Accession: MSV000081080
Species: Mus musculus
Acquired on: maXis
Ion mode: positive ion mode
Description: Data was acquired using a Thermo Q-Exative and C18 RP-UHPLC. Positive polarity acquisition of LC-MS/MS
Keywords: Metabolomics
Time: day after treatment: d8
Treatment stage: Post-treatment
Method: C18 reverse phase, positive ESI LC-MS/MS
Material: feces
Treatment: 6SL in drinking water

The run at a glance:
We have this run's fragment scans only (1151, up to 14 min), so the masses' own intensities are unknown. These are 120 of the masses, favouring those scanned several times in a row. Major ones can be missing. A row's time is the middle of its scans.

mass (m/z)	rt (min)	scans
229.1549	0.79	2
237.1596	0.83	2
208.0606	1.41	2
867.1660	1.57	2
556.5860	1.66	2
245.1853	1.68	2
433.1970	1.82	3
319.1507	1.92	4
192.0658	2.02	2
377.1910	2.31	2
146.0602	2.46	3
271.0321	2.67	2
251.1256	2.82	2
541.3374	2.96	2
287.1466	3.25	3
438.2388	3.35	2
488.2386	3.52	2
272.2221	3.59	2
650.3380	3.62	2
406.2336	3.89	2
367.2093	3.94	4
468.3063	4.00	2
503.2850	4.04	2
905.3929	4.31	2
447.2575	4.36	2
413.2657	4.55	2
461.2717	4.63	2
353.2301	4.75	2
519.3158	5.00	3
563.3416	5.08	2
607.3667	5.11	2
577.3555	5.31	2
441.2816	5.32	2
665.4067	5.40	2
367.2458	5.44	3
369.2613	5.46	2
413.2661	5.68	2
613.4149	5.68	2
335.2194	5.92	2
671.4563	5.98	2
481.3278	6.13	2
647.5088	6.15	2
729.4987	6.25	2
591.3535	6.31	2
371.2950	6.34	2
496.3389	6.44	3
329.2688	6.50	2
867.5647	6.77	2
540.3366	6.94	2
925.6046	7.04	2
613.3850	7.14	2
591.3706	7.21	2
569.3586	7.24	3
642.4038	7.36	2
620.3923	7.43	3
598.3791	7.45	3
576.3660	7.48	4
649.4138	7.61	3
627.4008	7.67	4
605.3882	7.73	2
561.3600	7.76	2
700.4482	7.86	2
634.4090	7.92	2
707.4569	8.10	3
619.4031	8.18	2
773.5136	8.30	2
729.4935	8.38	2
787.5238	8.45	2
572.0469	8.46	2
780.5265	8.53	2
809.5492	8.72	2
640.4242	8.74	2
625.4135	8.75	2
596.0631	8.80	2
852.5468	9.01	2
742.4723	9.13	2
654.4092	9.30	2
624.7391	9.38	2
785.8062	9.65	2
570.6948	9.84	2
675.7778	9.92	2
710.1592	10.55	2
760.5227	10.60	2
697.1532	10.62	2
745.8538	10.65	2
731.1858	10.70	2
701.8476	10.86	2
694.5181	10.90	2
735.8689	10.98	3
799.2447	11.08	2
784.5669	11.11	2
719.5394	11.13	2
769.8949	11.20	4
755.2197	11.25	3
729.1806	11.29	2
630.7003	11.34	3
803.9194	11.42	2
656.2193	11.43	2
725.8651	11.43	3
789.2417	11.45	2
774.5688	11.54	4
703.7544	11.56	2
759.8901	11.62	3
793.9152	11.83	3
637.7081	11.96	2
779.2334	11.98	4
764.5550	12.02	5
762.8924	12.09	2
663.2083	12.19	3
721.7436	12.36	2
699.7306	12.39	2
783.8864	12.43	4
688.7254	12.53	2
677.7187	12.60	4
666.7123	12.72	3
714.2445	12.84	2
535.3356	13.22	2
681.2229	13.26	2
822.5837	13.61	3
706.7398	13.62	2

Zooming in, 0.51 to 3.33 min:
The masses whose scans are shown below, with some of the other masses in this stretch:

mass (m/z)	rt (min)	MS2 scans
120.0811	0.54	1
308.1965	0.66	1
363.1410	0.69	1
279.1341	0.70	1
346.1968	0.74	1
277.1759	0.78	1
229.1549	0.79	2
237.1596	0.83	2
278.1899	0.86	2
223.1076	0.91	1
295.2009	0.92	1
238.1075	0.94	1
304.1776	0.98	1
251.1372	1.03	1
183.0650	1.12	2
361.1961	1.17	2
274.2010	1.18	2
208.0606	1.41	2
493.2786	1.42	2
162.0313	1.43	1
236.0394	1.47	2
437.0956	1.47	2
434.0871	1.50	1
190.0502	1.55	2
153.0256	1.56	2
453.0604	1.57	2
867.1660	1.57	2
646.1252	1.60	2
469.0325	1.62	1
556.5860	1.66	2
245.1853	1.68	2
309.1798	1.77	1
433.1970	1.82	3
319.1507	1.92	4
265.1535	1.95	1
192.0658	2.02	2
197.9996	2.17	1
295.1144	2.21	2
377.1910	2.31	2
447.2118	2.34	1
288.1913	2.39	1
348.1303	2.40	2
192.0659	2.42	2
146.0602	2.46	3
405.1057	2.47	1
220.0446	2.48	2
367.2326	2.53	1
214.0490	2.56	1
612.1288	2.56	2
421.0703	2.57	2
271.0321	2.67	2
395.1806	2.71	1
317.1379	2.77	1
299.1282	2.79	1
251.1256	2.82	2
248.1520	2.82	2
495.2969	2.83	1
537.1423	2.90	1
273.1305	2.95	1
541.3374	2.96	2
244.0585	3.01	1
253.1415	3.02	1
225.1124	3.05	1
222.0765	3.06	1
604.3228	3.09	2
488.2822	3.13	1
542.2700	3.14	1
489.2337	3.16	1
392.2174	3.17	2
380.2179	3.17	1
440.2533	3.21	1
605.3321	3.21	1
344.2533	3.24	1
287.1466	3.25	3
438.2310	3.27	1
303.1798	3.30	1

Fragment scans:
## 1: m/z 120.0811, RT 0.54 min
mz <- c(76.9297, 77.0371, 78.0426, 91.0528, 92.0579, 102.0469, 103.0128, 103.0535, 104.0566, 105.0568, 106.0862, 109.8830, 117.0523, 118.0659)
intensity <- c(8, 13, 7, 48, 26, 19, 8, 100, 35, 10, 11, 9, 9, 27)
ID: The ion is C8H10N+. This scan alone may not settle the call.

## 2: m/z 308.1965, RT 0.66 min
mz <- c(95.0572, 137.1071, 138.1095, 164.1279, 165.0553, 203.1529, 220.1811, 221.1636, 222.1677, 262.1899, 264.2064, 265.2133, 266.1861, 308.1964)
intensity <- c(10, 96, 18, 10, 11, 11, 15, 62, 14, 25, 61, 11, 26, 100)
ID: Ion C16H26N3O3+, likely [M+H]+ of C16H25N3O3; structure open. This scan alone may not settle the call.
Peaks:
- 137.1071 C8H13N2+
- 164.1279 C7H18NO3+
- 165.0553 C9H9O3+
- 203.1529 C13H19N2+
- 220.1811 C13H22N3+ (loss of C3H4O3)
- 221.1636 C13H21N2O+ (loss of C3H5NO2)
- 262.1899 C15H24N3O+ (loss of CH2O2)
- 264.2064 C15H26N3O+ (loss of CO2)
- 266.1861 C14H24N3O2+ (loss of C2H2O)
- 308.1964 C16H26N3O3+ precursor

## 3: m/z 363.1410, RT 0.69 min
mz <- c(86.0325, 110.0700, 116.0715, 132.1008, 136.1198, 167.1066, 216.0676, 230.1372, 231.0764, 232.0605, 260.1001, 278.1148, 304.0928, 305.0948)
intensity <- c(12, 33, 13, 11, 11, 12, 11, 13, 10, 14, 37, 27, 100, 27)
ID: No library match. No confident formula. Low-mass fragments fit 116.0715 C5H10NO2+.

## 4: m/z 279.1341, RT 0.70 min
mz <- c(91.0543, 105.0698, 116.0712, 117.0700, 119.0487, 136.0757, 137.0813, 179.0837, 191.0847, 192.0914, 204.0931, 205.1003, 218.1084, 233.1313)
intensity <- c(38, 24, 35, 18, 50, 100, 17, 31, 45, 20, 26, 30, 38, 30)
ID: Tentative composition C14H19N2O4+.

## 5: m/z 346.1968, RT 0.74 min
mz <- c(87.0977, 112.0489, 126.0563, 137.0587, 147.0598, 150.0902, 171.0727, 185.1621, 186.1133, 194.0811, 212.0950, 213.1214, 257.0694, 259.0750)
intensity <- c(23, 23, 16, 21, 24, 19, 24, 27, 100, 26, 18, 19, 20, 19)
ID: Tentative composition C15H28N3O6+. The call may need more than this one scan. Much of the strong signal is not assigned to this ion.

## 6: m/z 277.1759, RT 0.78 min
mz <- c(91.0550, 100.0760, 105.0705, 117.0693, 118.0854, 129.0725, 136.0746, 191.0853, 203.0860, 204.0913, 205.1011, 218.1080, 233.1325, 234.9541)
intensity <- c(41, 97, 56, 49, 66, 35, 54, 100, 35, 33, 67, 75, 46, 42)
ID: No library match. No confident formula. Low-mass fragments fit 118.0854 C5H12NO2+, 105.0705 C8H9+, 100.0760 C5H10NO+, 91.0550 C7H7+. Often a marker: 91.0550 (benzyl or tropylium); isomers are possible.

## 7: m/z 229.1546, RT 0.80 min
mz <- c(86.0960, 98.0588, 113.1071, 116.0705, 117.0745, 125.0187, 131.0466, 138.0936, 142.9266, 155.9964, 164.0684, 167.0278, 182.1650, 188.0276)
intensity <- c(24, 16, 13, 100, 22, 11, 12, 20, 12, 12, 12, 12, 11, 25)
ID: Tentative composition C11H21N2O3+.

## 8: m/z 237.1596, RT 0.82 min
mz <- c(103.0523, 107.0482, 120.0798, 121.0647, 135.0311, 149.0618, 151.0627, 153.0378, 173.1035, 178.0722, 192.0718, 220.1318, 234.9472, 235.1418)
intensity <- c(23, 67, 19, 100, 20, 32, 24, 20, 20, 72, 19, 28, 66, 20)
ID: Tentative composition C13H21N2O2+. Much of the strong signal is not assigned to this ion.

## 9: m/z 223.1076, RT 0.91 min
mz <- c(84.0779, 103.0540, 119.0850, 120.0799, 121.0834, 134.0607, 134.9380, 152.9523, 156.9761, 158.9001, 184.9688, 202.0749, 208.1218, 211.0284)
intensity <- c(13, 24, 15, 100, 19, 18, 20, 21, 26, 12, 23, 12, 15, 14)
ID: Ion C11H15N2O3+, likely [M+H]+ of C11H14N2O3; structure open. Much of the strong signal is not assigned to this ion.

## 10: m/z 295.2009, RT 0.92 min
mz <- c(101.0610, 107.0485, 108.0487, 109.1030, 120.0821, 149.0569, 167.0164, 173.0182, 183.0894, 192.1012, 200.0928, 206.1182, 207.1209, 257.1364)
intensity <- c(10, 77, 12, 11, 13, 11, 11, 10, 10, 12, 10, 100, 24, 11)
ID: Ion C16H27N2O3+, likely [M+H]+ of C16H26N2O3; structure open. This scan alone may not settle the call.
Peaks:
- 107.0485 C7H7O+
- 192.1012 C11H14NO2+
- 206.1182 C12H16NO2+ (loss of C4H11NO)

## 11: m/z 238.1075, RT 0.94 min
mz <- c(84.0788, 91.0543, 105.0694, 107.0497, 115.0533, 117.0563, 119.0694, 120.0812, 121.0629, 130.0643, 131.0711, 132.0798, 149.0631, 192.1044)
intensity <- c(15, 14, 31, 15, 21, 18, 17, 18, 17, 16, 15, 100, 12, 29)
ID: Ion C12H16NO4+, likely [M+H]+ of C12H15NO4; structure open. Class: Carboxylic acids and derivatives.
Peaks:
- 91.0543 C7H7+
- 105.0694 C8H9+
- 107.0497 C7H7O+
- 115.0533 C9H7+
- 117.0563 C8H7N+•
- 119.0694 C5H11O3+
- 120.0812 C8H10N+
- 130.0643 C9H8N+
- 131.0711 C6H11O3+
- 132.0798 C9H10N+

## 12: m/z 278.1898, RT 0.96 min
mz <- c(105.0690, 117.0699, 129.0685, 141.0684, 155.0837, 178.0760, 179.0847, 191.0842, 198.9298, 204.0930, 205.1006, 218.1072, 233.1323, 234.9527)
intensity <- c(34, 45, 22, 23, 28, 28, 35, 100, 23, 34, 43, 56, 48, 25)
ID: The ion is C20H24N+. This scan alone may not settle the call.

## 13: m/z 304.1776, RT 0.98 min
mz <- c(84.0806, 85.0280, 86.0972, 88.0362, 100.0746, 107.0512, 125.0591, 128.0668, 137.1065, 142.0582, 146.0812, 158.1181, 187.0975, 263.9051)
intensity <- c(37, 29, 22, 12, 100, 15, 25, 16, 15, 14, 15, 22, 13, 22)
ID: Tentative composition C14H26NO6+. The call may need more than this one scan.

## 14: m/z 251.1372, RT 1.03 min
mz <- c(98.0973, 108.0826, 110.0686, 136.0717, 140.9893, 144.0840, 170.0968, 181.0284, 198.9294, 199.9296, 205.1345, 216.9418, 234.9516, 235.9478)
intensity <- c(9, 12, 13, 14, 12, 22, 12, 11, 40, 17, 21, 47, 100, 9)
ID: Tentative composition C11H20N2NaO3+. This ion alone may not settle the call. Much of the strong signal is not assigned to this ion.

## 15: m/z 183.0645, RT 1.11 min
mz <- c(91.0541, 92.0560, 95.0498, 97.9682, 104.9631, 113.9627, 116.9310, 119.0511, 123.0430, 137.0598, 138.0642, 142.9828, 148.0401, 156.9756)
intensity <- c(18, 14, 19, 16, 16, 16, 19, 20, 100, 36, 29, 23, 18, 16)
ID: Tentative composition C9H11O4+. Much of the strong signal is not assigned to this ion.

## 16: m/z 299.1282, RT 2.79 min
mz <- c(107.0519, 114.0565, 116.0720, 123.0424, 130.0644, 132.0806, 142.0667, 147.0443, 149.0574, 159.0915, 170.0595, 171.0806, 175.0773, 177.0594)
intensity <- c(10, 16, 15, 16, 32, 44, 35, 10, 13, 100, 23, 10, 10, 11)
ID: Tentative composition C18H19O4+. This ion alone may not settle the call. Much of the strong signal is not assigned to this ion.

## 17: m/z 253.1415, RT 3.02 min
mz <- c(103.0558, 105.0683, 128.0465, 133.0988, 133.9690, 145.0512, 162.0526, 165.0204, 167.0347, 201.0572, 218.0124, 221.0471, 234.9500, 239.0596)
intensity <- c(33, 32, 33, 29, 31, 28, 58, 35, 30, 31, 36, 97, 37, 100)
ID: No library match. No confident formula.

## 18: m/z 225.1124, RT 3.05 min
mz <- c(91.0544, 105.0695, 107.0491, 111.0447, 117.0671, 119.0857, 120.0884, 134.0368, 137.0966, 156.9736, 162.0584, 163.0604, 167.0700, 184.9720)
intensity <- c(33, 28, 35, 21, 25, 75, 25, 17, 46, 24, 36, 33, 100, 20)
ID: The ion is C12H17O4+. Much of the strong signal is not assigned to this ion.

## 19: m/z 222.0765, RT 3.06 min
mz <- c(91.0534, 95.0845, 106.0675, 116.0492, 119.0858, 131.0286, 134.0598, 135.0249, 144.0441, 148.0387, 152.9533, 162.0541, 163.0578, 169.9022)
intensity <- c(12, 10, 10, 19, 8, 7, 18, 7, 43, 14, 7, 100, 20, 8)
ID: Tentative composition C11H12NO4+.
Peaks:
- 91.0534 C7H7+
- 116.0492 C8H6N+
- 119.0858 C9H11+
- 134.0598 C8H8NO+ (loss of C3H4O3)
- 144.0441 C9H6NO+ (loss of C2H6O3)
- 148.0387 C8H6NO2+ (loss of C3H6O2)
- 162.0541 C9H8NO2+ (loss of C2H4O2)

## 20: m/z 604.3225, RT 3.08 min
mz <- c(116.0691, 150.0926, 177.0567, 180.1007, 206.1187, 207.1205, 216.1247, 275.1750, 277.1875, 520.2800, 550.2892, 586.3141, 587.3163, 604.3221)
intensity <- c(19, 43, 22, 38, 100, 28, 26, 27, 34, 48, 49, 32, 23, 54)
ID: Ion C33H43FN7OS+; neutral C33H42FN7OS, RDBE 16; structure open.
Peaks:
- 177.0567 C8H6FN4+
- 275.1750 C14H21N5O+•
- 520.2800 C31H39FN3OS+ (loss of C2H4N4)
- 586.3141 C33H41FN7S+ (loss of H2O)
- 587.3163 C33H42FN7S+•
- 604.3221 C33H43FN7OS+ precursor

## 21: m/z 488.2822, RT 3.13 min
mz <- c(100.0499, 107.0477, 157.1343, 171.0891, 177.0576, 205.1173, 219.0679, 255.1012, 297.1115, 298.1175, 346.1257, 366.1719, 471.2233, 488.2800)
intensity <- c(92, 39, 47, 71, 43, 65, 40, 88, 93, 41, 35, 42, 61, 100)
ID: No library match. No confident formula. Low-mass fragments fit 157.1343 C8H17N2O+, 100.0499 C3H6N3O+.

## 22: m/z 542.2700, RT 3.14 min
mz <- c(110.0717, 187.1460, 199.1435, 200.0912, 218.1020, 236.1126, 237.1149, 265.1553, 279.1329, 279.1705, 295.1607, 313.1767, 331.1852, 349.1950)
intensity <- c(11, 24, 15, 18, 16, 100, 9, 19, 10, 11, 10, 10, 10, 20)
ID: Ion C25H40N3O10+, likely [M+H]+ of C25H39N3O10; structure open.
Chance of each structure for C25H39N3O10 [M+H]+:
- CC(C)CC(NC(=O)C(NCC(=O)C(O)C(O)C(O)CO)C(C)O)C(=O)NC(Cc1ccccc1)C(=O)O (in silico), p=15%
- CCC(C)C(NC(=O)C(NCC(=O)C(O)C(O)C(O)CO)C(C)O)C(=O)NC(Cc1ccccc1)C(=O)O (in silico), p=3%
- something else, p=82%
Peaks:
- 110.0717 C5H8N3+
- 199.1435 C10H19N2O2+
- 200.0912 C9H14NO4+
- 218.1020 C9H16NO5+
- 236.1126 C9H18NO6+
- 265.1553 C14H21N2O3+
- 279.1329 C14H19N2O4+
- 279.1705 C15H23N2O3+
- 313.1767 C15H25N2O5+
- 331.1852 C15H27N2O6+
- 349.1950 C15H29N2O7+

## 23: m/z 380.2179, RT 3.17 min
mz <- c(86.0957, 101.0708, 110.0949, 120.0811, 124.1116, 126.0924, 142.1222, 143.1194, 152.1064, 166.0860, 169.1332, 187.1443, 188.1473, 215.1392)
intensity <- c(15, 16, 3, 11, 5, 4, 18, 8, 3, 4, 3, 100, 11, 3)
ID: Ion C19H30N3O5+, likely [M+H]+ of C19H29N3O5; structure open.
Chance of each structure for C19H29N3O5 [M+H]+:
- Thr-Ile-Phe, CCC(C)C(NC(=O)C(N)C(C)O)C(=O)NC(Cc1ccccc1)C(=O)O, p=44%
- Thr-Leu-Phe, CC(C)CC(NC(=O)C(N)C(C)O)C(=O)NC(Cc1ccccc1)C(=O)O, p=7%
- something else, p=49%
Peaks:
- 86.0957 C5H12N+
- 101.0708 C4H9N2O+
- 120.0811 C8H10N+
- 124.1116 C8H14N+
- 142.1222 C8H16NO+
- 187.1443 C9H19N2O2+

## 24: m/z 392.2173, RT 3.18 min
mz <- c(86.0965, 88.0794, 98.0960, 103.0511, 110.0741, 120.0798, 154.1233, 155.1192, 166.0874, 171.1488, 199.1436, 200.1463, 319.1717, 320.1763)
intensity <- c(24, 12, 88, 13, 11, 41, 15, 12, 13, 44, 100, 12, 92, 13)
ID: Tentative composition C20H30N3O5+. This scan alone may not settle the call.
Peaks:
- 86.0965 C5H12N+
- 98.0960 C6H12N+
- 120.0798 C8H10N+
- 154.1233 C9H16NO+
- 171.1488 C9H19N2O+
- 199.1436 C10H19N2O2+

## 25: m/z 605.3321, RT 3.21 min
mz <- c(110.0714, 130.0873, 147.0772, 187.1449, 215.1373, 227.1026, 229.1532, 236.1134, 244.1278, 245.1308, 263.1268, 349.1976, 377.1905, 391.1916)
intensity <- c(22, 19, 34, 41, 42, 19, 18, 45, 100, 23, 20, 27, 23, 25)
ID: Ion C29H45N6O8+, likely [M+H]+ of C29H44N6O8; structure open. This scan alone may not settle the call.
Peaks:
- 110.0714 C5H8N3+
- 147.0772 C5H11N2O3+
- 187.1449 C9H19N2O2+
- 263.1268 C15H19O4+
- 391.1916 C14H27N6O7+

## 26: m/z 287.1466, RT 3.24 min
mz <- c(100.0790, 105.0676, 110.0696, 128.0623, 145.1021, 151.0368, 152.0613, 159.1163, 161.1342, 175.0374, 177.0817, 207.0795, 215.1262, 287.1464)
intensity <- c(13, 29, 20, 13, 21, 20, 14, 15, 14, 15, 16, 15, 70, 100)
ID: The ion is C12H24NaO6+. This scan alone may not settle the call.

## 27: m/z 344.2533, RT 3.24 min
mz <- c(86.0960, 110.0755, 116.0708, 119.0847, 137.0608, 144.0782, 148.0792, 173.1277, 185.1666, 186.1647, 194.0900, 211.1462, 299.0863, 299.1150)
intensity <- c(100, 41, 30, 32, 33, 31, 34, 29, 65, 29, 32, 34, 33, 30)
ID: The ion is C17H34N3O4+. This scan alone may not settle the call.

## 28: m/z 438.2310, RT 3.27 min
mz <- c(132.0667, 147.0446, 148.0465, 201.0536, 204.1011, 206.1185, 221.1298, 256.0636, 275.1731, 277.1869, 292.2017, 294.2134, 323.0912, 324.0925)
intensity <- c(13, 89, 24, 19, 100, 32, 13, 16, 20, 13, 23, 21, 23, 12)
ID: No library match. No confident formula.

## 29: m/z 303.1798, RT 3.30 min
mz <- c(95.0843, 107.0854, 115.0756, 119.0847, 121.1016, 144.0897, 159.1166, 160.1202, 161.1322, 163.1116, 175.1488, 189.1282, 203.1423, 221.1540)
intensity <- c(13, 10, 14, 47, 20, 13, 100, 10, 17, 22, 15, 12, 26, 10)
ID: Tentative composition C15H27O6+.
Peaks:
- 107.0854 C8H11+
- 115.0756 C6H11O2+
- 119.0847 C9H11+
- 121.1016 C9H13+
- 159.1166 C12H15+
- 161.1322 C12H17+
- 163.1116 C11H15O+
- 175.1488 C13H19+
- 189.1282 C13H17O+
- 203.1423 C14H19O+
- 221.1540 C14H21O2+

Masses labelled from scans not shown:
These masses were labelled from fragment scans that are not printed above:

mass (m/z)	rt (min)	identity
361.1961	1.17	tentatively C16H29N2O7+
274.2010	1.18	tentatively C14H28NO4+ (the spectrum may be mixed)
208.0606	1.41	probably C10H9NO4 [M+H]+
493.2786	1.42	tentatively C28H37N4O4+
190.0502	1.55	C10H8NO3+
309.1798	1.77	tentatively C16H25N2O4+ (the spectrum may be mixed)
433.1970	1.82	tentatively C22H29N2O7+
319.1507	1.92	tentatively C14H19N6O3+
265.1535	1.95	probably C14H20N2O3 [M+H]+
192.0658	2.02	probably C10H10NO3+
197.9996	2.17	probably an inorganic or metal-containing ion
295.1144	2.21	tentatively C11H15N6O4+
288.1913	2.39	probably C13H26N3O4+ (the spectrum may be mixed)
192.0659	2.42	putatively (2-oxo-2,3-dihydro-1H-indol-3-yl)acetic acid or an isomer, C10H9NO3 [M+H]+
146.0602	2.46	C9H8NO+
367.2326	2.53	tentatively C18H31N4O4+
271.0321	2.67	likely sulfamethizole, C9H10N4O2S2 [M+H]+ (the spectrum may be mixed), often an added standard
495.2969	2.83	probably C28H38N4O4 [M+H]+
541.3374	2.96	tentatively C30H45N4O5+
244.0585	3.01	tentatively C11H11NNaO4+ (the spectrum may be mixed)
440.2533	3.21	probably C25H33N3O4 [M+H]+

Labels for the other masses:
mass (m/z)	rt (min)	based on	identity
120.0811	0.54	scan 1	probably C8H10N+
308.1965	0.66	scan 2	probably C16H25N3O3 [M+H]+
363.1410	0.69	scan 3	unknown
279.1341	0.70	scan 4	tentatively C14H19N2O4+
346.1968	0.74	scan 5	tentatively C15H28N3O6+ (the spectrum may be mixed)
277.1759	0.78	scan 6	unknown
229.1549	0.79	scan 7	tentatively C11H21N2O3+
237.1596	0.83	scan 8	tentatively C13H21N2O2+ (the spectrum may be mixed)
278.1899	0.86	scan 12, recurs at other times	probably C20H24N+ (perhaps background, or a peak's tail)
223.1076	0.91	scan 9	probably C11H14N2O3 [M+H]+ (the spectrum may be mixed)
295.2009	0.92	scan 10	probably C16H26N2O3 [M+H]+
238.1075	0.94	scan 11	probably C12H15NO4 [M+H]+
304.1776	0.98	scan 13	tentatively C14H26NO6+
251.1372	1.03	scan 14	tentatively C11H20N2NaO3+ (the spectrum may be mixed)
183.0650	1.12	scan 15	tentatively C9H11O4+ (the spectrum may be mixed)
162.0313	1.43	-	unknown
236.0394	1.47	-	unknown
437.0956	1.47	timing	probably [2M+Na]+ of the molecule that gives 208.0606 (C10H9NO4)
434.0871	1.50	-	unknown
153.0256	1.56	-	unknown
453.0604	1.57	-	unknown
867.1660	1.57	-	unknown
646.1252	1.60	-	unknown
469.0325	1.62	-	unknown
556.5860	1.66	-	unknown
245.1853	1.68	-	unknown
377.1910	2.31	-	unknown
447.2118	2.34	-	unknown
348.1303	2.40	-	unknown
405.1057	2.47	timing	probably [2M+Na]+ of the molecule that gives 192.0659 (putatively (2-oxo-2,3-dihydro-1H-indol-3-yl)acetic acid or an isomer)
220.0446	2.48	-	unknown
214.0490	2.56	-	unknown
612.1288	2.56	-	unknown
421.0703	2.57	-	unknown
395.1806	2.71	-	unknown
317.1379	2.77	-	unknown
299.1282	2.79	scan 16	tentatively C18H19O4+ (the spectrum may be mixed)
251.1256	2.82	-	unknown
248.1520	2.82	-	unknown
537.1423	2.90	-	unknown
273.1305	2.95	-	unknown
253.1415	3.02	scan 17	unknown
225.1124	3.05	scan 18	probably C12H17O4+ (the spectrum may be mixed)
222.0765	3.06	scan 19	tentatively C11H12NO4+
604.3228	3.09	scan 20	C33H43FN7OS+
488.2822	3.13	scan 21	unknown
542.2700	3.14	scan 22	probably C25H39N3O10 [M+H]+
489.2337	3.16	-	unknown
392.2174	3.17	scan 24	tentatively C20H30N3O5+
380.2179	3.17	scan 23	probably C19H29N3O5 [M+H]+
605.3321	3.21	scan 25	probably C29H44N6O8 [M+H]+
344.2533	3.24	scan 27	probably C17H34N3O4+
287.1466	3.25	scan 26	probably C12H24NaO6+
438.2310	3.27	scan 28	unknown
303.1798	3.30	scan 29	tentatively C15H27O6+

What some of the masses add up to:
- At 1.41 min, 2 masses probably come from one molecule, C10H9NO4: 208.0606 [M+H]+ and 437.0956 [2M+Na]+.
- At 2.42 min, 2 masses probably come from one molecule, putatively (2-oxo-2,3-dihydro-1H-indol-3-yl)acetic acid or an isomer (C10H9NO3): 192.0659 [M+H]+ and 405.1057 [2M+Na]+.